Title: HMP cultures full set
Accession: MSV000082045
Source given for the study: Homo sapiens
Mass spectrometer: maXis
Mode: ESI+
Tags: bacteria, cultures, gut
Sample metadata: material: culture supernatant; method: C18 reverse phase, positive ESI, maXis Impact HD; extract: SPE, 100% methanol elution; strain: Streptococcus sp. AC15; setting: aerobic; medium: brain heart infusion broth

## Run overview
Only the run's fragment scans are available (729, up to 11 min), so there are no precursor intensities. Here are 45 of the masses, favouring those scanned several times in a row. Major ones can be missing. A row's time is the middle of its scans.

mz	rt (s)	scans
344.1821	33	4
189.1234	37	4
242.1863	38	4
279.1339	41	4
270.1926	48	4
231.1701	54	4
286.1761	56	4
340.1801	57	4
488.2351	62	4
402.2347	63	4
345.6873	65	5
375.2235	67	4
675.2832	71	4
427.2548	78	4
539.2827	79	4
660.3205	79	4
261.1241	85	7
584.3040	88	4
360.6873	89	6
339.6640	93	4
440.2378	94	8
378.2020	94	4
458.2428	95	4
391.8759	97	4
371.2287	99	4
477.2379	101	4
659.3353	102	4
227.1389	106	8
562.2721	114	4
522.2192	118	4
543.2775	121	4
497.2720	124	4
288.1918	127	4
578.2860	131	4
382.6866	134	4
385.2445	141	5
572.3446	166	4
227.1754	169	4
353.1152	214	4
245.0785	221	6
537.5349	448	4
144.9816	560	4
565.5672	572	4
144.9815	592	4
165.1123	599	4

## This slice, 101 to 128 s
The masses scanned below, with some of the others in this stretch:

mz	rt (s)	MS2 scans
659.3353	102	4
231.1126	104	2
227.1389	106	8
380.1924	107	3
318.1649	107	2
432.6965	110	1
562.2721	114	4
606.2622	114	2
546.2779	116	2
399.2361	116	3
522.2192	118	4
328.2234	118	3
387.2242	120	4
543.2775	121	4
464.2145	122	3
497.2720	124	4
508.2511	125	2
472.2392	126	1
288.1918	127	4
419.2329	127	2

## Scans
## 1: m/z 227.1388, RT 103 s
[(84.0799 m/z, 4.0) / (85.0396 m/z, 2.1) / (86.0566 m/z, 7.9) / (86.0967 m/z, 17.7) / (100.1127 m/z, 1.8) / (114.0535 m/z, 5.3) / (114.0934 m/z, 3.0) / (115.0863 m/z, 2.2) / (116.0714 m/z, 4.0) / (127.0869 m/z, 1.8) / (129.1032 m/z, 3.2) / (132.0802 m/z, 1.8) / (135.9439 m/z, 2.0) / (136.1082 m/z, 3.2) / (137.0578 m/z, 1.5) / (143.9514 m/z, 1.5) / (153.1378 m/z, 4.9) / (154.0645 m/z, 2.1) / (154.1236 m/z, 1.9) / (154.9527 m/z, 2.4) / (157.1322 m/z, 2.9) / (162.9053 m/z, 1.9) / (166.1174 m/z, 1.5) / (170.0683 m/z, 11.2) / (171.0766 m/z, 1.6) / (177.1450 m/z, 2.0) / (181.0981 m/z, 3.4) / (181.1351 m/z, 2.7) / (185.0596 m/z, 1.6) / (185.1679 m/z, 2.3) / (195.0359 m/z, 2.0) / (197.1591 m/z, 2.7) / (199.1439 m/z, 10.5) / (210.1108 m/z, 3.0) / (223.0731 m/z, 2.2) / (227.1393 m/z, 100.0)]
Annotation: Ion formula C11H19N2O3+; adduct and structure open. Estimated probability 0.99. Class: Carboxylic acids and derivatives.
Candidates for C11H18N2O3 [M+H]+, with the chance of each:
cyclo(L-Leu-L-4-Hyp), CC(C)CC1NC(=O)C2CC(O)CN2C1=O 21%
2-[(2-amino-4-methylpentanoyl)amino]pent-4-ynoic acid, C#CCC(NC(=O)C(N)CC(C)C)C(=O)O 3%
cyclo(2-Hydroxy-Pro-Leu), CC(C)CC1NC(=O)C2(O)CCCN2C1=O 3%
none of these 73%
Peak assignments:
227.1393: C11H19N2O3+ (precursor)
210.1108: C11H16NO3+
199.1439: C10H19N2O2+
171.0766: C7H11N2O3+
170.0683: C7H10N2O3+•
157.1322: C8H17N2O+
153.1378: C9H17N2+
132.0802: C9H10N+
127.0869: C6H11N2O+
116.0714: C5H10NO2+
115.0863: C5H11N2O+
114.0535: C5H8NO2+
100.1127: C6H14N+
86.0967: C5H12N+
85.0396: C3H5N2O+
84.0799: C5H10N+

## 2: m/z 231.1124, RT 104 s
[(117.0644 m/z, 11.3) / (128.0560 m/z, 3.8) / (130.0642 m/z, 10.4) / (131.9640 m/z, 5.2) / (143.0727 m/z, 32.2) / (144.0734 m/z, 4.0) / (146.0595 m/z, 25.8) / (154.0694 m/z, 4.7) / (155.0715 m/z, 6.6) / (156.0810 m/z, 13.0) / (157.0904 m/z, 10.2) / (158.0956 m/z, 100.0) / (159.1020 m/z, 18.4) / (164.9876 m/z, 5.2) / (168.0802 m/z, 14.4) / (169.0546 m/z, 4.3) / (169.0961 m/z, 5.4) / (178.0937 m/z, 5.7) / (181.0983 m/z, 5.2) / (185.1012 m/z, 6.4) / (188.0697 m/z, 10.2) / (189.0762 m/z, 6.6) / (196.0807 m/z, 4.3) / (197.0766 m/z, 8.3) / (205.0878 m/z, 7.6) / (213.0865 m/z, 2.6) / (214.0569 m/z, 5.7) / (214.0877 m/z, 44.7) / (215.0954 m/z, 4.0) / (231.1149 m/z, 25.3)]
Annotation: Likely Tetrahydroharman-3-carboxylic acid, CC1NC(C(=O)O)Cc2c1[nH]c1ccccc21 (C13H14N2O2, [M+H]+). Estimated probability 0.83. Class: Harmala alkaloids.
Candidates for C13H14N2O2 [M+H]+, with the chance of each:
Tetrahydroharman-3-carboxylic acid, CC1NC(C(=O)O)Cc2c1[nH]c1ccccc21 83%
none of these 17%
Peak assignments:
188.0697: C11H10NO2+
168.0802: C12H10N+
158.0956: C11H12N+
156.0810: C11H10N+
146.0595: C9H8NO+
143.0727: C10H9N+•
130.0642: C9H8N+ indolylmethyl (quinolinium)
117.0644: C4H9N2O2+

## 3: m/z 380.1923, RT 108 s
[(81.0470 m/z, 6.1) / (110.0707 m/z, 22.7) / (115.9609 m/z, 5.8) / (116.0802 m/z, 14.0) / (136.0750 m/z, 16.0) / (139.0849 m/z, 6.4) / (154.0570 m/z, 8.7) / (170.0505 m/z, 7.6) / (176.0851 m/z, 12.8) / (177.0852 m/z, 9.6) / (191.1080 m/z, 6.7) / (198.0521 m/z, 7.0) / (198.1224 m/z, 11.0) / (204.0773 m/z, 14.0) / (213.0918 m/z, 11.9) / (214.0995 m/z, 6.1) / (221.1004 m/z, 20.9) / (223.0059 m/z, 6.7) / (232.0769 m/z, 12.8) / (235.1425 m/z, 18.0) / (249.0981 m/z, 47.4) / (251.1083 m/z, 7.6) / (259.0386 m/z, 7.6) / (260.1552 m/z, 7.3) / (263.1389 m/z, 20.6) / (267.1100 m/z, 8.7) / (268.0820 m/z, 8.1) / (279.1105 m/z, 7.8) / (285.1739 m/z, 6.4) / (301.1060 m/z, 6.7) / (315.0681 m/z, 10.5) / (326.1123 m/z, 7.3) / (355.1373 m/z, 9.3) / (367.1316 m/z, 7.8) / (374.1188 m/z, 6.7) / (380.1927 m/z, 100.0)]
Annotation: Likely formula C17H25N5O5 ([M+H]+, ion C17H26N5O5+). This scan alone may not settle the call. Estimated probability 0.76.
Candidates, with the chance of each:
CC(C)CC(NC(=O)C(Cc1cnc[nH]1)NC(=O)C1CCC(=O)N1)C(=O)O as [M+H]+ (in silico) 4%
CCC(C)C(NC(=O)C(Cc1cnc[nH]1)NC(=O)C1CCC(=O)N1)C(=O)O as [M+H]+ (in silico) 4%
CCC(C)C(NC(=O)C(Cc1cnc[nH]1)NC(=O)C(N)CCC(=O)O)C(=O)O as [M+H-H2O]+ 3%
none of these 89%
Peak assignments:
380.1927: C17H26N5O5+ (precursor)
301.1060: C15H15N3O4+•
268.0820: C15H12N2O3+•
263.1389: C14H19N2O3+
249.0981: C11H13N4O3+
235.1425: C13H19N2O2+
214.0995: C14H14O2+•
213.0918: C14H13O2+
198.1224: C9H16N3O2+
139.0849: C5H9N5+•
136.0750: C8H10NO+
110.0707: C5H8N3+

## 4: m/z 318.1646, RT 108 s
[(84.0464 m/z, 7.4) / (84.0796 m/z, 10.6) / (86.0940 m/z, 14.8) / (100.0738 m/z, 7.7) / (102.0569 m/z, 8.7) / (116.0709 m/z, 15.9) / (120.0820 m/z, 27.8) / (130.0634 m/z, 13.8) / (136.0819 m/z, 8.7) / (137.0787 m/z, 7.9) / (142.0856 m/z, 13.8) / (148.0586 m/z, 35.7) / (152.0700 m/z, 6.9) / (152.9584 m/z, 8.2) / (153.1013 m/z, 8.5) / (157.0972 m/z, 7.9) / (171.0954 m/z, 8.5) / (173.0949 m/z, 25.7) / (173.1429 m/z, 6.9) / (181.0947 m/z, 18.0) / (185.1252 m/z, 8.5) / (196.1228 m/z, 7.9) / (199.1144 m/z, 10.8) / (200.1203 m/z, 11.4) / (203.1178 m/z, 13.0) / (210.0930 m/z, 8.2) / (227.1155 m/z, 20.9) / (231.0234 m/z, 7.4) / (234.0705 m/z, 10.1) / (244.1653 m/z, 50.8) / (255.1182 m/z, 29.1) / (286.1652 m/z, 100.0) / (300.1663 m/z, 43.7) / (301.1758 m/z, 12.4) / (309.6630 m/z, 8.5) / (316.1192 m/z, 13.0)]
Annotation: Ion formula probably C13H24N3O6+. This scan alone may not settle the call. Much of the strong signal is not assigned to this ion.

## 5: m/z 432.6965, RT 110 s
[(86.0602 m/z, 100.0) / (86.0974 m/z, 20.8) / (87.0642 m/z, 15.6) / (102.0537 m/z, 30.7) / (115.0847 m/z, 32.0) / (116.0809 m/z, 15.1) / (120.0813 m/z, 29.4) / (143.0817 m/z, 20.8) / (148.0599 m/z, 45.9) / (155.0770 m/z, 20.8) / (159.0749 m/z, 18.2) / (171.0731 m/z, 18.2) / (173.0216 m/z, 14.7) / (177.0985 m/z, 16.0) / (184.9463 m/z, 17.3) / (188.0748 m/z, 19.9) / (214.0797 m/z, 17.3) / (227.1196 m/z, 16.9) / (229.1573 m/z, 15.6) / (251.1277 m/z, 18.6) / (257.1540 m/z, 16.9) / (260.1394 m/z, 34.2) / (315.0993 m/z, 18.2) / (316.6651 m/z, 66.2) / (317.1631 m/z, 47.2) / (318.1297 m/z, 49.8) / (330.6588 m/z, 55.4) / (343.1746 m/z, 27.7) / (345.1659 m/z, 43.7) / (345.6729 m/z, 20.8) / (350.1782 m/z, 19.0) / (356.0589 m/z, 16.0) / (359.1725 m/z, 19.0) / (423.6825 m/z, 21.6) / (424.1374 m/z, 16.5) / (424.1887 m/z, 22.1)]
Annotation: Low-mass fragments fit 120.0813 C8H10N+, 116.0809 C4H10N3O+, 102.0537 C4H8NO2+, 86.0974 C5H12N+, 86.0602 C4H8NO+. Possible markers: 120.0813 (phenylalanine immonium), 86.0974 (leucine or isoleucine immonium).

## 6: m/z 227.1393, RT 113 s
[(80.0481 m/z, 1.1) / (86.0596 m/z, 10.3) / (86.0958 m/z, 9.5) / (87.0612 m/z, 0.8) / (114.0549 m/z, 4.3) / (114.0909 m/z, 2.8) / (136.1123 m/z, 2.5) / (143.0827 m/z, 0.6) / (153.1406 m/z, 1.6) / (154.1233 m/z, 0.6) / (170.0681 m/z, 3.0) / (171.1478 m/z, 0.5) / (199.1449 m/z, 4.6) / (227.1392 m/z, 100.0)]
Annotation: Neutral formula C11H18N2O3 ([M+H]+); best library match cyclo(L-Leu-L-4-Hyp), SMILES CC(C)CC1NC(=O)C2CC(O)CN2C1=O. Isomers are not excluded. Class: Organic acids and derivatives > Carboxylic acids and derivatives.
Peak assignments:
227.1392: C11H19N2O3+ (precursor)
199.1449: C10H19N2O2+
171.1478: C9H19N2O+
170.0681: C7H10N2O3+•
154.1233: C9H16NO+
136.1123: C9H14N+
114.0909: C6H12NO+
114.0549: C5H8NO2+
86.0958: C5H12N+
86.0596: C4H8NO+
80.0481: C5H6N+

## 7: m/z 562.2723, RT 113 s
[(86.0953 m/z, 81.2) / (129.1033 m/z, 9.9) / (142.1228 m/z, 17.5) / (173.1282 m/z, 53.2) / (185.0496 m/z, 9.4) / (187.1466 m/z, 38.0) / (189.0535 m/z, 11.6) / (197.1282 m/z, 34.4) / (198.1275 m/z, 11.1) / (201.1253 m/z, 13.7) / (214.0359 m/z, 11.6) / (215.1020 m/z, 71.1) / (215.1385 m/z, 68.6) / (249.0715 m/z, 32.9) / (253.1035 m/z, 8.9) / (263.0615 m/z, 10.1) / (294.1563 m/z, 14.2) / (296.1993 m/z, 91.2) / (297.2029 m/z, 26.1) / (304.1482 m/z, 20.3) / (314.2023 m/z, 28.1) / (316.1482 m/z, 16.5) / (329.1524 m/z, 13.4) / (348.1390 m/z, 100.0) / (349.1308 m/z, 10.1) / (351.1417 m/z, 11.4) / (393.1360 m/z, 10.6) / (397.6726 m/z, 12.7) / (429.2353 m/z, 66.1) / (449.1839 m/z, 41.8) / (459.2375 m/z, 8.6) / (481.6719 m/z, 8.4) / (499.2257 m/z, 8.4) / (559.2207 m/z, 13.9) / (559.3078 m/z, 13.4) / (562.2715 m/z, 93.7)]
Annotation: Likely formula C23H39N5O11 ([M+H]+, ion C23H40N5O11+). Estimated probability 0.95. Class: Carboxylic acids and derivatives.
Peak assignments:
562.2715: C23H40N5O11+ (precursor)
449.1839: C17H29N4O10+
429.2353: C19H33N4O7+
393.1360: C16H25O11+
351.1417: C18H23O7+
348.1390: C13H22N3O8+
316.1482: C13H22N3O6+
314.2023: C10H28N5O6+
304.1482: C12H22N3O6+
296.1993: C20H26NO+
294.1563: C13H20N5O3+
253.1035: C8H17N2O7+
249.0715: C8H13N2O7+
215.1385: C10H19N2O3+
215.1020: C9H15N2O4+
198.1275: C14H16N+
197.1282: C10H17N2O2+
189.0535: C11H9O3+
187.1466: C14H19+
173.1282: C8H17N2O2+
142.1228: C8H16NO+
86.0953: C5H12N+

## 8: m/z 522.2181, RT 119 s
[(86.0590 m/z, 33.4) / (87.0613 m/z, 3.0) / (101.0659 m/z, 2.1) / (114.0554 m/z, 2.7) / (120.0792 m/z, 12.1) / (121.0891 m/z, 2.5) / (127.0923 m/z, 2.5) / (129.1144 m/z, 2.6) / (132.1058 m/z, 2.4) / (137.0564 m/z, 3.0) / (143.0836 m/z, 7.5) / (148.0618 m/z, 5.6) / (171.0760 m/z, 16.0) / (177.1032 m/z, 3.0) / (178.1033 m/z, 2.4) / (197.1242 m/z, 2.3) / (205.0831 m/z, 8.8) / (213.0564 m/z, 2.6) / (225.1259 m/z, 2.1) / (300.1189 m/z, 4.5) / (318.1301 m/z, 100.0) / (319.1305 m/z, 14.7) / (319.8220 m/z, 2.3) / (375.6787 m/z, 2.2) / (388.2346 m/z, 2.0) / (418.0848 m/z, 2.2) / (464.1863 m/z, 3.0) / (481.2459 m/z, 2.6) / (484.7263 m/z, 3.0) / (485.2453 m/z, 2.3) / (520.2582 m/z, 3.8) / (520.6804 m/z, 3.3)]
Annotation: Likely formula C23H31N5O9 ([M+H]+, ion C23H32N5O9+). Estimated probability 0.94. Class: Carboxylic acids and derivatives.
Candidates for C23H31N5O9 [M+H]+, with the chance of each:
NCC(=O)NC(Cc1ccccc1)C(=O)N1CC(O)CC1C(=O)NCC(=O)NC(CCC(=O)O)C(=O)O (in silico) 20%
none of these 80%
Peak assignments:
300.1189: C12H18N3O6+
171.0760: C7H11N2O3+
148.0618: C6H6N5+
120.0792: C8H10N+
86.0590: C4H8NO+

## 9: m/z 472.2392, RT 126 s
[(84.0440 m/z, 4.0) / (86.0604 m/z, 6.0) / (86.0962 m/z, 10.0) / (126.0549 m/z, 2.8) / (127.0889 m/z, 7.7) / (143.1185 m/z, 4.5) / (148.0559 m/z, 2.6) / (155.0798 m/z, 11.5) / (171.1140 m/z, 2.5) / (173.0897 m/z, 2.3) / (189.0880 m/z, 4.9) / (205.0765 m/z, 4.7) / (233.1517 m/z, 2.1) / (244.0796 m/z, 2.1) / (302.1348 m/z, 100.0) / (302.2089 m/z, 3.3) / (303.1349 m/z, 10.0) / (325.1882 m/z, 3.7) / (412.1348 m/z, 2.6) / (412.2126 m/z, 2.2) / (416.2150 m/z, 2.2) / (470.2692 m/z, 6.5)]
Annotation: Likely formula C20H33N5O8 ([M+H]+, ion C20H34N5O8+). Estimated probability 0.94. Class: Polypeptides.
Candidates for C20H33N5O8 [M+H]+, with the chance of each:
CCC(C)C(NC(=O)CN)C(=O)N1CCCC1C(=O)NCC(=O)NC(CCC(=O)O)C(=O)O (in silico) 5%
CC(C)CC(NC(=O)CN)C(=O)N1CCCC1C(=O)NCC(=O)NC(CCC(=O)O)C(=O)O (in silico) 5%
none of these 90%
Peak assignments:
302.1348: C12H20N3O6+
205.0765: C14H9N2+
143.1185: C7H15N2O+
86.0962: C5H12N+
86.0604: C4H8NO+
84.0440: C4H6NO+

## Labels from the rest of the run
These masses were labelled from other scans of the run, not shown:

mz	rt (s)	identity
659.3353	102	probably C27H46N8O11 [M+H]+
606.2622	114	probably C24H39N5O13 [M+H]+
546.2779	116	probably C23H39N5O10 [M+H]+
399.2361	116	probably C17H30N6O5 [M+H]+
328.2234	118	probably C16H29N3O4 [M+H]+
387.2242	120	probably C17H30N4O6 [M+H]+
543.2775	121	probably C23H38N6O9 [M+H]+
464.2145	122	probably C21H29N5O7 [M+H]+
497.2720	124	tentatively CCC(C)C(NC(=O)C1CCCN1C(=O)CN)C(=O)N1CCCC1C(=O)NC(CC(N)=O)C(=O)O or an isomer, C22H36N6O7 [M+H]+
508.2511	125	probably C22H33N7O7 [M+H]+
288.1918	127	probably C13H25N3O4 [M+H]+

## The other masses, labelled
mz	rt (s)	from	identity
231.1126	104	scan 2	likely Tetrahydroharman-3-carboxylic acid, C13H14N2O2 [M+H]+
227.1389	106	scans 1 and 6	putatively cyclo(L-Leu-L-4-Hyp) or an isomer, C11H18N2O3 [M+H]+
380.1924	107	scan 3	probably C17H25N5O5 [M+H]+
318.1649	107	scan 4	tentatively C13H24N3O6+ (the spectrum may be mixed)
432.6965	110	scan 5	no label
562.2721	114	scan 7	probably C23H39N5O11 [M+H]+
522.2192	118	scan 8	probably C23H31N5O9 [M+H]+
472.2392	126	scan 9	probably C20H33N5O8 [M+H]+
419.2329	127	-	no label